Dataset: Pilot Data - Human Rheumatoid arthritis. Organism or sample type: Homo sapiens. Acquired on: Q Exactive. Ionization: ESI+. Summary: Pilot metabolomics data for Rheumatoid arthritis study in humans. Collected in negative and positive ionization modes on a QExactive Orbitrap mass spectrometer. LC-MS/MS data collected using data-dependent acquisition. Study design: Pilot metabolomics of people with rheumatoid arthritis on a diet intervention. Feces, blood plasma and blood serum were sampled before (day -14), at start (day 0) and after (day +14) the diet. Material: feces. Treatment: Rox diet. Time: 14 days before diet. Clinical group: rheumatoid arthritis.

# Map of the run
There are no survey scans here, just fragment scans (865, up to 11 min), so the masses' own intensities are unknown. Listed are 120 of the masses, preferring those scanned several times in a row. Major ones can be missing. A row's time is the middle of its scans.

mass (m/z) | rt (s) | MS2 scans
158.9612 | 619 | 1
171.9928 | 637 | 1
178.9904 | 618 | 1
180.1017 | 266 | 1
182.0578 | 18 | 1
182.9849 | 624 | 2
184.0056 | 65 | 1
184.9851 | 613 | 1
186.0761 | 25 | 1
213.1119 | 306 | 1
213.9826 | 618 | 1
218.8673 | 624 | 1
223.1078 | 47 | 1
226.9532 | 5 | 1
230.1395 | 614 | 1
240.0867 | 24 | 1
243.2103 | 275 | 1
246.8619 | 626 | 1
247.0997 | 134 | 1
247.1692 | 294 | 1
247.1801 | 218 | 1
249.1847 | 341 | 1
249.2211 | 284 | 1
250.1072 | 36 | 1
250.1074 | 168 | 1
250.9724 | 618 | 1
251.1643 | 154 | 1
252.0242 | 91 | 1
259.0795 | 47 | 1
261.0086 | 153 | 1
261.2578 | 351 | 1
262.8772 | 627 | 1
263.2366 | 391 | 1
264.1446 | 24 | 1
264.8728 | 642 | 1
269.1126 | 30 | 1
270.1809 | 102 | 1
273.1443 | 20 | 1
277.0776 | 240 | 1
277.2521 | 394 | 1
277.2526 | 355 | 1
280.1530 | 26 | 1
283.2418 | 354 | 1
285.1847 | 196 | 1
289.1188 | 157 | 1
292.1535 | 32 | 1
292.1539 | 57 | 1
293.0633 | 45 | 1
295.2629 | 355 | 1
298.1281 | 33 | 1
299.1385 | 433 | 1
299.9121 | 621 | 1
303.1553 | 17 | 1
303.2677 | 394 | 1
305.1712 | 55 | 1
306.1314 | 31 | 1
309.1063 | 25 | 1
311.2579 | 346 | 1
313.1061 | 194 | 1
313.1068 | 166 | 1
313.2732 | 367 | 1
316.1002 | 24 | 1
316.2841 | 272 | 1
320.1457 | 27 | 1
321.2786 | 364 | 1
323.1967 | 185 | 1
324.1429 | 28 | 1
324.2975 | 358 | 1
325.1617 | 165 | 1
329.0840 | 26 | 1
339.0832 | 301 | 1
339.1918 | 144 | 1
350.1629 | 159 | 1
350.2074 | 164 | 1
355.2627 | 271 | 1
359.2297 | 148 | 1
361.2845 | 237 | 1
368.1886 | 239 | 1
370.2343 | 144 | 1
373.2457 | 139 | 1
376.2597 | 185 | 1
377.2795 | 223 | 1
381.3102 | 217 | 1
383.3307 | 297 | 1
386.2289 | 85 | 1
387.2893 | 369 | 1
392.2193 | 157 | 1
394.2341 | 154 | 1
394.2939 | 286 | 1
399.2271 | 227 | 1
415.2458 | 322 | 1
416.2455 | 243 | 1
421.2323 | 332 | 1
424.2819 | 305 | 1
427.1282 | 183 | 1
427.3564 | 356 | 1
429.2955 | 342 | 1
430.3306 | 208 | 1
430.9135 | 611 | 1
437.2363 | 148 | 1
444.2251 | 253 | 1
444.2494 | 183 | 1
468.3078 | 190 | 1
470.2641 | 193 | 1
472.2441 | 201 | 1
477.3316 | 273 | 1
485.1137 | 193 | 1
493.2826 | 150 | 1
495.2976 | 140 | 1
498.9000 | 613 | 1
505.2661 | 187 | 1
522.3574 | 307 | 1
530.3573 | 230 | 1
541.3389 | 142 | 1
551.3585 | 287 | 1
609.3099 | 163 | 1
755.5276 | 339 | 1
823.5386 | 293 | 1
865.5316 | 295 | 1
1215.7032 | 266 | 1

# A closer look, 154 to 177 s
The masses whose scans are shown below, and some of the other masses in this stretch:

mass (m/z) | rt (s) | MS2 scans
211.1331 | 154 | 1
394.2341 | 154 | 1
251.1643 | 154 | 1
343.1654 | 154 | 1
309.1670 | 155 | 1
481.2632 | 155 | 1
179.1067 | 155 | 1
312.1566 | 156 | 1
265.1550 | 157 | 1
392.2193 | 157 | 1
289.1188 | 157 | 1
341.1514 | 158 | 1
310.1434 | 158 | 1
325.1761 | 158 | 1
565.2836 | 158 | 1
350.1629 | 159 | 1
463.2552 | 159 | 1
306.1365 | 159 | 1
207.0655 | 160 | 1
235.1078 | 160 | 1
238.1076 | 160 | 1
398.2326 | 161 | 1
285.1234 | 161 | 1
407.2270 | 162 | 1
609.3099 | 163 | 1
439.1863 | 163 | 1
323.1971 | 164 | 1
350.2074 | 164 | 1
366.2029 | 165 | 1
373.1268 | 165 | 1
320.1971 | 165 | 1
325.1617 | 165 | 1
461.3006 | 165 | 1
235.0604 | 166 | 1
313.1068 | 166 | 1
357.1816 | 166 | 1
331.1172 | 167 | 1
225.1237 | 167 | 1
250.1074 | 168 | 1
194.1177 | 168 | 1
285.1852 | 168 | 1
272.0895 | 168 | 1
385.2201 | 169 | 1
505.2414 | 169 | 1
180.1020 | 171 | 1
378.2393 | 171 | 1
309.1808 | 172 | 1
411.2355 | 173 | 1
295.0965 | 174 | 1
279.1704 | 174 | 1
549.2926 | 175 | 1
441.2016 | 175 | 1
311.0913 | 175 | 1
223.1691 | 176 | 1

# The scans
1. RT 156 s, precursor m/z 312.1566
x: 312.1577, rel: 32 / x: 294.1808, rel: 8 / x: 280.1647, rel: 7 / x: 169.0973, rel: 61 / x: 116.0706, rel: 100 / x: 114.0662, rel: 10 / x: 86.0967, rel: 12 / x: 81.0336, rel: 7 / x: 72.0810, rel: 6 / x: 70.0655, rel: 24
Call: Low-mass fragments fit 169.0973 C8H13N2O2+, 116.0706 C5H10NO2+, 114.0662 C4H8N3O+, 86.0967 C5H12N+, 70.0655 C4H8N+.

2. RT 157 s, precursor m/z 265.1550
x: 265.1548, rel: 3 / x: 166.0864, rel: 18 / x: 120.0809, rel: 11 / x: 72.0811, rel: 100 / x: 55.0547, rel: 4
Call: [M+H]+ of Valylphenylalanine (C14H20N2O3); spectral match. CC(C)C(N)C(=O)NC(Cc1ccccc1)C(=O)O

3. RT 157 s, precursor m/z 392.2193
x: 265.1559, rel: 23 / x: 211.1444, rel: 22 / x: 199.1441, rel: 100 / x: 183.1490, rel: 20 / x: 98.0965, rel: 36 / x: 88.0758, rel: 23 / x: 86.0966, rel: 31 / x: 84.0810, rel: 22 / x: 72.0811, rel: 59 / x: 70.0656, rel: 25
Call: Low-mass fragments fit 98.0965 C6H12N+, 88.0758 C4H10NO+, 86.0966 C5H12N+, 72.0811 C4H10N+, 70.0656 C4H8N+.

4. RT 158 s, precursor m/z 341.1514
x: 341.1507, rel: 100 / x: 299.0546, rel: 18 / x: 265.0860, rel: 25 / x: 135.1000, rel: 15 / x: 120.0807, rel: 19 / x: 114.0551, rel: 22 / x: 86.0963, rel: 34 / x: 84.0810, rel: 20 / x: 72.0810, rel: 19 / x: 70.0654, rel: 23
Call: Low-mass fragments fit 120.0807 C8H10N+, 114.0551 C5H8NO2+, 86.0963 C5H12N+, 84.0810 C5H10N+, 70.0654 C4H8N+.

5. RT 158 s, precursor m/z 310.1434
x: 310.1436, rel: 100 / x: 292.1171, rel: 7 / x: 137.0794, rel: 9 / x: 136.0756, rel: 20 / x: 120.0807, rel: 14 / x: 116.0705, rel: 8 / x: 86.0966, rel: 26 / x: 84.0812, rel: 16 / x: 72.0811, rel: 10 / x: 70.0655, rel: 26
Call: Tentative composition C19H20NO3+. Estimated probability 0.61.

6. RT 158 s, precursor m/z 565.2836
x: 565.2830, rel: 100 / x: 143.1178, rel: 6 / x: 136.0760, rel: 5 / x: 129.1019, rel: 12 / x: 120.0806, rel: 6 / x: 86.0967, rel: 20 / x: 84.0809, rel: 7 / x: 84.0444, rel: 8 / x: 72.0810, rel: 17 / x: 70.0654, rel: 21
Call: Low-mass fragments fit 86.0967 C5H12N+, 84.0809 C5H10N+, 84.0444 C4H6NO+, 72.0810 C4H10N+, 70.0654 C4H8N+.

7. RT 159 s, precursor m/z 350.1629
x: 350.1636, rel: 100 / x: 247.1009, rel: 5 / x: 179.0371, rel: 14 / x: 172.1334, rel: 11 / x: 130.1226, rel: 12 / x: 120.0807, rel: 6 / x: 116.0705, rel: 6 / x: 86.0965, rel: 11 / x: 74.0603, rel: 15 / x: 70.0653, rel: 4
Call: Tentatively CC(=O)N(CCO)CCCC(C)Nc1ccnc2cc(Cl)ccc12 or a related isomer (C18H24ClN3O2, [M+H]+). Estimated probability 0.52. Likely class: Quinolines and derivatives.
Ranked candidates for C18H24ClN3O2 [M+H]+:
CC(=O)N(CCO)CCCC(C)Nc1ccnc2cc(Cl)ccc12 0.33
CC(=O)OCCNCCCC(C)Nc1ccnc2cc(Cl)ccc12 (in silico) 0.06
something else 0.61

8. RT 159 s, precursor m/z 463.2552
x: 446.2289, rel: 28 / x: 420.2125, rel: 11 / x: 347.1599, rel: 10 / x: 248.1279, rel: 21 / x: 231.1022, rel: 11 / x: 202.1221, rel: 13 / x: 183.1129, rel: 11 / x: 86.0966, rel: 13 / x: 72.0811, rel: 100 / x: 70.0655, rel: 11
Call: Ion C23H35N4O6+, likely [M+H]+ of C23H34N4O6; structure open. Estimated probability 0.87.

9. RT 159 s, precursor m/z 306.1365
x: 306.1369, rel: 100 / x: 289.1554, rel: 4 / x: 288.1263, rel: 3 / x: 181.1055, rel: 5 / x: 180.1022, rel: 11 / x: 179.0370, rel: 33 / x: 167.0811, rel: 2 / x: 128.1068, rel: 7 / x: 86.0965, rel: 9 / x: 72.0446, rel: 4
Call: Ion C16H21ClN3O+, likely [M+H]+ of C16H20ClN3O; structure open. Estimated probability 0.98.
Ranked candidates for C16H20ClN3O [M+H]+:
CC(=O)NCCCC(C)Nc1ccnc2cc(Cl)ccc12 0.24
CC(=O)NCCCCCNc1ccnc2cc(Cl)ccc12 (in silico) 0.03
something else 0.73

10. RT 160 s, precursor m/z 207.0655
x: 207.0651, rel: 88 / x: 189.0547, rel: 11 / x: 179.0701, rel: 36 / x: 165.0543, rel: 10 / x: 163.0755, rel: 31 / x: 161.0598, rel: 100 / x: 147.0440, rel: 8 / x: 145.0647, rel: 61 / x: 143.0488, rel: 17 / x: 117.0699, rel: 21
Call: The ion is C11H11O4+. Estimated probability 0.98.

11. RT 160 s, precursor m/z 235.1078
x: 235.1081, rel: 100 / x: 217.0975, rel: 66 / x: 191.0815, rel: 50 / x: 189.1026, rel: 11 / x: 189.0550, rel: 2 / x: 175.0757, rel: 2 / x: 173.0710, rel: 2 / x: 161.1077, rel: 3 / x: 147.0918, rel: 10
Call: [M+H]+ of C12H14N2O3; best candidate, uncertain: 4-(2-hydroxyethyl)-6,7-dimethyl-1H-quinoxaline-2,3-dione, Cc1cc2[nH]c(=O)c(=O)n(CCO)c2cc1C. Estimated probability 0.55.
Ranked candidates for C12H14N2O3 [M+H]+:
4-(2-hydroxyethyl)-6,7-dimethyl-1H-quinoxaline-2,3-dione, Cc1cc2[nH]c(=O)c(=O)n(CCO)c2cc1C 0.55
something else 0.45

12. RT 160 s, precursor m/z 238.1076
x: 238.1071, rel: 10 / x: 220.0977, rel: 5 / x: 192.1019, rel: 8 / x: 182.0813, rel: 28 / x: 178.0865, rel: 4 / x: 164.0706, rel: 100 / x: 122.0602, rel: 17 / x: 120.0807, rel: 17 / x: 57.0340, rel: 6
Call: Ion C12H16NO4+, likely [M+H]+ of C12H15NO4; structure open. Estimated probability 0.93.
Ranked candidates for C12H15NO4 [M+H]+:
CCC(=O)Nc1cc(CCC(=O)O)ccc1O (in silico) 0.11
something else 0.89

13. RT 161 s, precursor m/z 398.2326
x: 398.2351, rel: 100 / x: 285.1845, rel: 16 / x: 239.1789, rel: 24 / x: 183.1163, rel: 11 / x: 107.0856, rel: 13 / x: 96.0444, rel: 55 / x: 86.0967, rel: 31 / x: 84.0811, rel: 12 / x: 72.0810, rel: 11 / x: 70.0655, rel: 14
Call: Tentative formulas, best first: C24H32NO4+ 0.85. The first would be C24H31NO4 as [M+H]+. Low-mass fragments fit 107.0856 C8H11+, 96.0444 C5H6NO+, 86.0967 C5H12N+, 84.0811 C5H10N+, 70.0655 C4H8N+.

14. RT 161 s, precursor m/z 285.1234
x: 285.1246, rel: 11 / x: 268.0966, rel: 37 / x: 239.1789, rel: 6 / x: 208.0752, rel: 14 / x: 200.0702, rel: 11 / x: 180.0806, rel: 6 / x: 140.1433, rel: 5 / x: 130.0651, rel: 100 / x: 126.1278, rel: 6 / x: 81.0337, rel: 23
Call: C16H16N2O3, [M+H]+: O=C(O)C(Cc1c[nH]c2ccccc12)NCc1ccco1 or an isomer (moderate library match).

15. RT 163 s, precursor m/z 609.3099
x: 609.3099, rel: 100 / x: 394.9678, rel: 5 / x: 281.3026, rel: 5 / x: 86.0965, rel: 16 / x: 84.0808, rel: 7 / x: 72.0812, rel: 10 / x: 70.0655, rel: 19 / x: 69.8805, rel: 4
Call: Low-mass fragments fit 86.0965 C5H12N+, 84.0808 C5H10N+, 72.0812 C4H10N+, 70.0655 C4H8N+.

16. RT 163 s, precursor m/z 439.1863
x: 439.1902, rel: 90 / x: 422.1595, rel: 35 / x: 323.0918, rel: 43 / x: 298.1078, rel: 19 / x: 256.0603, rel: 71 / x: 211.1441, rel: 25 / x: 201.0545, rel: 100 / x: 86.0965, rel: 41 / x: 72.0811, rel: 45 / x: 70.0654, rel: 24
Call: Tentative formulas, best first: C24H27N2O6+ 0.90. Precursor loses NH3 to 422.1595. Low-mass fragments fit 86.0965 C5H12N+, 72.0811 C4H10N+, 70.0654 C4H8N+.

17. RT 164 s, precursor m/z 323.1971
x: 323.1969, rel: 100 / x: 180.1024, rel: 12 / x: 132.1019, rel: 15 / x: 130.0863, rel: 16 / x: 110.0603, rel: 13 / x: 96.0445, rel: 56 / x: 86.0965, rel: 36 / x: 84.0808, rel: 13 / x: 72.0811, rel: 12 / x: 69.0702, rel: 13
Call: The ion is C17H27N2O4+. Estimated probability 0.92.

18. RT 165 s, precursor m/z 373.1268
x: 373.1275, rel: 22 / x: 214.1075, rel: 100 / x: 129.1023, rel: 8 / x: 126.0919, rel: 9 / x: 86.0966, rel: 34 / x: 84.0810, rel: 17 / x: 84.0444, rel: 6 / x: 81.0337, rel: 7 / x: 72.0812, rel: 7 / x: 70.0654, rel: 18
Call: Tentative formulas, best first: C12H25N2O9S+ 0.10. Low-mass fragments fit 129.1023 C6H13N2O+, 126.0919 C7H12NO+, 86.0966 C5H12N+, 84.0810 C5H10N+, 70.0654 C4H8N+.

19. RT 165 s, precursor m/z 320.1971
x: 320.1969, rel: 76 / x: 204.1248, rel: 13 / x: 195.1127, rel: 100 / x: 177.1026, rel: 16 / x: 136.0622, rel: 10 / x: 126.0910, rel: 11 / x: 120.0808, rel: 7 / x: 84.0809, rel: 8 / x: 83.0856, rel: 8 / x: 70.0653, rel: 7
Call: Tentative formulas, best first: C17H26N3O3+ 0.34. Low-mass fragments fit 126.0910 C7H12NO+, 120.0808 C8H10N+, 84.0809 C5H10N+, 83.0856 C6H11+, 70.0653 C4H8N+.

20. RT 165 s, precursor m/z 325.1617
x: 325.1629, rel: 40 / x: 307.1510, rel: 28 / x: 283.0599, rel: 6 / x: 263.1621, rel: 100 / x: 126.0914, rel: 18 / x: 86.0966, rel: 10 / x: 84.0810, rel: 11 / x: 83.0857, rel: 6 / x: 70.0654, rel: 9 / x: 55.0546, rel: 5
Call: Formula C13H20N6O4 ([M+H]+), rings plus double bonds: 7. No structure assigned.

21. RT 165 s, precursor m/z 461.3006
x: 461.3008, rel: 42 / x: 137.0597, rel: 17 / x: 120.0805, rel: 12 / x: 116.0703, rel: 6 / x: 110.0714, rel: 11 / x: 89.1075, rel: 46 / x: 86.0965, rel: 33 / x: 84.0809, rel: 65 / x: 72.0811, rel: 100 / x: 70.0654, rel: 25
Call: Formula only (level 4): C26H40N2O5, [M+H]+.

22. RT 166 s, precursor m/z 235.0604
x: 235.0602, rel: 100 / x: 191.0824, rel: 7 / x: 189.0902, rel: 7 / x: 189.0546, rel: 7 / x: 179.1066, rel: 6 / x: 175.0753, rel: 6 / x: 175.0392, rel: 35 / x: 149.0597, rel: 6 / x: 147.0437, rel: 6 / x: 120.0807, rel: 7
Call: Tentative formulas, best first: C12H11O5+ 0.91. The first would be C12H10O5 as [M+H]+. Precursor loses CH2O2 to 189.0546, C2H4O2 to 175.0392, C3H2O3 to 149.0597.

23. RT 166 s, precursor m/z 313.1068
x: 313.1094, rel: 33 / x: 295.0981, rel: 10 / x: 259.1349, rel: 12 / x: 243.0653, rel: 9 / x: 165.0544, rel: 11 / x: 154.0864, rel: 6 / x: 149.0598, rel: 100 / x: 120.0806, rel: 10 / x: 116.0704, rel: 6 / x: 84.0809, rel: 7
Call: Low-mass fragments fit 154.0864 C8H12NO2+, 120.0806 C8H10N+, 116.0704 C5H10NO2+, 84.0809 C5H10N+.

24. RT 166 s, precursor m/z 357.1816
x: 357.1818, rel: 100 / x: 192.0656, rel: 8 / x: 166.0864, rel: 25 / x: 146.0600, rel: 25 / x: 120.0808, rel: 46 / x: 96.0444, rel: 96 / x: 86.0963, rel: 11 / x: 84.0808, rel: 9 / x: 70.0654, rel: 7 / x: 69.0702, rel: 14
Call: Ion C20H25N2O4+, likely [M+H]+ of C20H24N2O4; structure open. Estimated probability 0.86.

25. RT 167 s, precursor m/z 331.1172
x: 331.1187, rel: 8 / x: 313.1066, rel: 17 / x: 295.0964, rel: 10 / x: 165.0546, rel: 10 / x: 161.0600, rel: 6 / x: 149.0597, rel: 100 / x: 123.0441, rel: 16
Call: Ion C18H19O6+, likely [M+H]+ of C18H18O6; structure open. Estimated probability 0.98. Likely class: Furanoid lignans.
Ranked candidates for C18H18O6 [M+H]+:
3,4-bis[(3,4-dihydroxyphenyl)methyl]oxolan-2-one, O=C1OCC(Cc2ccc(O)c(O)c2)C1Cc1ccc(O)c(O)c1 0.13
O=C1OCC(Cc2cc(O)cc(O)c2)C1Cc1cc(O)cc(O)c1 (in silico) 0.06
something else 0.81

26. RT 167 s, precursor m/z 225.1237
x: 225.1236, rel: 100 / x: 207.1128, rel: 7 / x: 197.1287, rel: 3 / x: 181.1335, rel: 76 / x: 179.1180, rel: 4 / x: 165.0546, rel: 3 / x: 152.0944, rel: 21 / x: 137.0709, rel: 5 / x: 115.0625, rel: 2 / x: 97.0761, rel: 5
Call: Ion C11H17N2O3+, likely [M+H]+ of C11H16N2O3; structure open. Estimated probability 0.72.

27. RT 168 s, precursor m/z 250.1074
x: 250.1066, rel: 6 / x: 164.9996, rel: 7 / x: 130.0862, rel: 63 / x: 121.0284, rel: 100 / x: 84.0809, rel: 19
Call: Ion C13H16NO4+, likely [M+H]+ of C13H15NO4; structure open. Estimated probability 0.98.
Ranked candidates for C13H15NO4 [M+H]+:
1-(4-hydroxybenzoyl)piperidine-2-carboxylic acid, O=C(O)C1CCCCN1C(=O)c1ccc(O)cc1 0.12
1-(4-hydroxybenzoyl)-2-methylpyrrolidine-2-carboxylic acid, CC1(C(=O)O)CCCN1C(=O)c1ccc(O)cc1 0.05
something else 0.83

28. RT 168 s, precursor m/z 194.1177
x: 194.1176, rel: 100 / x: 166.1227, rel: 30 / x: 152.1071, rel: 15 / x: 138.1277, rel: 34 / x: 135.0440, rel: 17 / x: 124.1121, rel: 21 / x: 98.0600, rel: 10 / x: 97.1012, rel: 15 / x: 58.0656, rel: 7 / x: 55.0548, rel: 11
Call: The ion is C11H16NO2+. Estimated probability 0.92.

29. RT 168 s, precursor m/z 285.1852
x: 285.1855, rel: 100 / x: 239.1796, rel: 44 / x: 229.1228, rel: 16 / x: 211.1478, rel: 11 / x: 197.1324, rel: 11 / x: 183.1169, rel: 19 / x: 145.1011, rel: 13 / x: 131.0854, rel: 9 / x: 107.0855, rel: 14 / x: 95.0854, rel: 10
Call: Precursor loses CH2O2 to 239.1796, C4H8 to 229.1228. Low-mass fragments fit 145.1011 C11H13+, 131.0854 C10H11+, 107.0855 C8H11+, 95.0854 C7H11+.

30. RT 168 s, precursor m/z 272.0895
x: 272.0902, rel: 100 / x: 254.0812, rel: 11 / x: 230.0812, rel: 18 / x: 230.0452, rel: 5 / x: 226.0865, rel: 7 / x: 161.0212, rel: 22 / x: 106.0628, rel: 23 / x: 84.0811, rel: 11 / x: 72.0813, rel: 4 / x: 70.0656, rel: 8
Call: Elutes with scan 27, and together they fit one molecule, C13H15NO4, as [M+H]+ there and [M+Na]+ here. The ion is then C13H15NNaO4+.
Ranked candidates for C13H15NO4 [M+Na]+:
1-(3-hydroxybenzoyl)piperidine-2-carboxylic acid, O=C(O)C1CCCCN1C(=O)c1cccc(O)c1 0.16
something else 0.84

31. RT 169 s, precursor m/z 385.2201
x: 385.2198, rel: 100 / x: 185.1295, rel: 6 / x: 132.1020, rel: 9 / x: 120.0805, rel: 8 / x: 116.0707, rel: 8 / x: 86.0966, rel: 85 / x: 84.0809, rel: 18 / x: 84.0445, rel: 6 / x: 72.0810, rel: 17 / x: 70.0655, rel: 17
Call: Low-mass fragments fit 132.1020 C6H14NO2+, 86.0966 C5H12N+, 84.0809 C5H10N+, 72.0810 C4H10N+, 70.0655 C4H8N+.

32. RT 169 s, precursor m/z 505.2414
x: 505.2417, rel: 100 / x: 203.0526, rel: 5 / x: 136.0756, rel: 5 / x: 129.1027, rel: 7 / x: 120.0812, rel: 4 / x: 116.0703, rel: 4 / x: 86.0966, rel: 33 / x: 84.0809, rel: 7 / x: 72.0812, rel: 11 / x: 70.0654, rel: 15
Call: Low-mass fragments fit 129.1027 C6H13N2O+, 86.0966 C5H12N+, 84.0809 C5H10N+, 72.0812 C4H10N+, 70.0654 C4H8N+.

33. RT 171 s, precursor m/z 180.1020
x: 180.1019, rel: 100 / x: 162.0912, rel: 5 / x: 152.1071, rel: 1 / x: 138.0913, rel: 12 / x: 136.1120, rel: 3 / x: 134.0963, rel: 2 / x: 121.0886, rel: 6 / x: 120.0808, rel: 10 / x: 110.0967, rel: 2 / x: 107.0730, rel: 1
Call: The ion is C10H14NO2+. Estimated probability 0.99.

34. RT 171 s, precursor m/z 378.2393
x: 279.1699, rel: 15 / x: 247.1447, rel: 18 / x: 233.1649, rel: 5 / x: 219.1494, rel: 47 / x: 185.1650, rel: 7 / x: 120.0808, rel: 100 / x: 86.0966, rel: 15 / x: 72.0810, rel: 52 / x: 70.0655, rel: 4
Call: Tentatively Phe-Leu-Val, CC(C)CC(NC(=O)C(N)Cc1ccccc1)C(=O)NC(C(=O)O)C(C)C or a related isomer (C20H31N3O4, [M+H]+). Estimated probability 0.53.

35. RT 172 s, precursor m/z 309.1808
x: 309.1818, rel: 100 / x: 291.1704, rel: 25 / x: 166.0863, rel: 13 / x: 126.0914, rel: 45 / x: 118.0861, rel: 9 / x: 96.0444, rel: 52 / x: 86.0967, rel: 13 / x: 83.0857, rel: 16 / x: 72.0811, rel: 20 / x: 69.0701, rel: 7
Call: The ion is C16H25N2O4+. Estimated probability 0.97.

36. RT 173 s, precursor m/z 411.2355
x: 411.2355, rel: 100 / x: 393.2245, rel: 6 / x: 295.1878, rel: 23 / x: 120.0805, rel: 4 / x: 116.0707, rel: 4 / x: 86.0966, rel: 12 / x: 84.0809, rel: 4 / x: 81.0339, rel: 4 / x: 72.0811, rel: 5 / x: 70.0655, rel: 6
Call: Precursor loses H2O to 393.2245. Low-mass fragments fit 120.0805 C8H10N+, 116.0707 C5H10NO2+, 86.0966 C5H12N+, 72.0811 C4H10N+, 70.0655 C4H8N+.

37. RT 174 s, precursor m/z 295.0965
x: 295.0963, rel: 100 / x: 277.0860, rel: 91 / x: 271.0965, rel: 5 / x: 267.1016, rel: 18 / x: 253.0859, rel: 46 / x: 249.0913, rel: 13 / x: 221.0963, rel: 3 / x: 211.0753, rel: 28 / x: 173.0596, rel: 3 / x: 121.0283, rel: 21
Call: The ion is C18H15O4+. Estimated probability 1.00.

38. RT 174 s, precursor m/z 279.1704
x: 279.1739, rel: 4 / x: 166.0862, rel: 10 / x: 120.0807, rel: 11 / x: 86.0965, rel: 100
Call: The ion is C15H23N2O3+. Estimated probability 1.00.

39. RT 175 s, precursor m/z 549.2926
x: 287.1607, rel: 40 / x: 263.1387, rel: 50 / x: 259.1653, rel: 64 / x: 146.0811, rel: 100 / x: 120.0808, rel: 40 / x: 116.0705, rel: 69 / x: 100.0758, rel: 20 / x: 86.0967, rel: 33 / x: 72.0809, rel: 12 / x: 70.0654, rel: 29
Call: Ion C27H41N4O8+, likely [M+H]+ of C27H40N4O8; structure open. Estimated probability 0.97.

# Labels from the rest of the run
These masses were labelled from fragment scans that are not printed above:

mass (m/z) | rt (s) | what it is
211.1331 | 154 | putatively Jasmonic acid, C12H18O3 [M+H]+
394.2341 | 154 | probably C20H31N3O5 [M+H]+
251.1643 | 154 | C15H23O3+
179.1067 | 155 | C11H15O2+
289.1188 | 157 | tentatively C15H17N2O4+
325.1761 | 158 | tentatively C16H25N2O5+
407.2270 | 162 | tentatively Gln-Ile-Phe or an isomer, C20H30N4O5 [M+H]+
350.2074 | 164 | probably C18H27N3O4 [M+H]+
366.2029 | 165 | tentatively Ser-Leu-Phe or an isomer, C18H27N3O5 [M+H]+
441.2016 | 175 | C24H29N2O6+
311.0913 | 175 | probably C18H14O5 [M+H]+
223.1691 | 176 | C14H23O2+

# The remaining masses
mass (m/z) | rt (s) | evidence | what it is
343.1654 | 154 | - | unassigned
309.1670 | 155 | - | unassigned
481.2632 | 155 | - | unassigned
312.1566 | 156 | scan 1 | unassigned
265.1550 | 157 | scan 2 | putatively Valylphenylalanine, C14H20N2O3 [M+H]+
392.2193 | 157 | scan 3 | unassigned
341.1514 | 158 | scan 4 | unassigned
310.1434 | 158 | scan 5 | tentatively C19H20NO3+
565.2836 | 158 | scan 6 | unassigned
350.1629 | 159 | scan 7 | tentatively CC(=O)N(CCO)CCCC(C)Nc1ccnc2cc(Cl)ccc12 or an isomer, C18H24ClN3O2 [M+H]+
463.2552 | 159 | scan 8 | probably C23H34N4O6 [M+H]+
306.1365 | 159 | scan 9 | probably C16H20ClN3O [M+H]+
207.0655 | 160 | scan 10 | C11H11O4+
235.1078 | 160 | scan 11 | tentatively 4-(2-hydroxyethyl)-6,7-dimethyl-1H-quinoxaline-2,3-dione, C12H14N2O3 [M+H]+
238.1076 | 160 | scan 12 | probably C12H15NO4 [M+H]+
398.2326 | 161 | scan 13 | unassigned
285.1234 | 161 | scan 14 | tentatively O=C(O)C(Cc1c[nH]c2ccccc12)NCc1ccco1 or an isomer, C16H16N2O3 [M+H]+
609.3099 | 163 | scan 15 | unassigned
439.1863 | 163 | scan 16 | unassigned
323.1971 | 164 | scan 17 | C17H27N2O4+
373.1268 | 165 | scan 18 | unassigned
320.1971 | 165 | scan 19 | unassigned
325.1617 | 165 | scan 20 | probably C13H20N6O4 [M+H]+
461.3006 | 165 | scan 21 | probably C26H40N2O5 [M+H]+
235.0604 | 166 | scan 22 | unassigned
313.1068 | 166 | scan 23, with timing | probably [M+H-H2O]+ of the molecule that gives 331.1172 (C18H18O6)
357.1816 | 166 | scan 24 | probably C20H24N2O4 [M+H]+
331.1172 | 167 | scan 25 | probably C18H18O6 [M+H]+
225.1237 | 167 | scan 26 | probably C11H16N2O3 [M+H]+
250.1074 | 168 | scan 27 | probably C13H15NO4 [M+H]+
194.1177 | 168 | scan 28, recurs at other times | C11H16NO2+ (perhaps background, or a peak's tail)
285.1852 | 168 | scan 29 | unassigned
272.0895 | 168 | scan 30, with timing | probably [M+Na]+ of the molecule that gives 250.1074 (C13H15NO4)
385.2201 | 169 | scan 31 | unassigned
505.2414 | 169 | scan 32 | unassigned
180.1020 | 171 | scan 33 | C10H14NO2+
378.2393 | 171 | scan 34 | tentatively Phe-Leu-Val or an isomer, C20H31N3O4 [M+H]+
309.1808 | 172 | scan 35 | C16H25N2O4+
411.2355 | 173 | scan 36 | unassigned
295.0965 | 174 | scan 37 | C18H15O4+
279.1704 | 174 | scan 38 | C15H23N2O3+
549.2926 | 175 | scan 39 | probably C27H40N4O8 [M+H]+

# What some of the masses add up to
- At 167 s, 2 masses probably come from one molecule, C18H18O6: 331.1172 [M+H]+ and 313.1068 [M+H-H2O]+.
- At 168 s, 2 masses probably come from one molecule, C13H15NO4: 250.1074 [M+H]+ and 272.0895 [M+Na]+.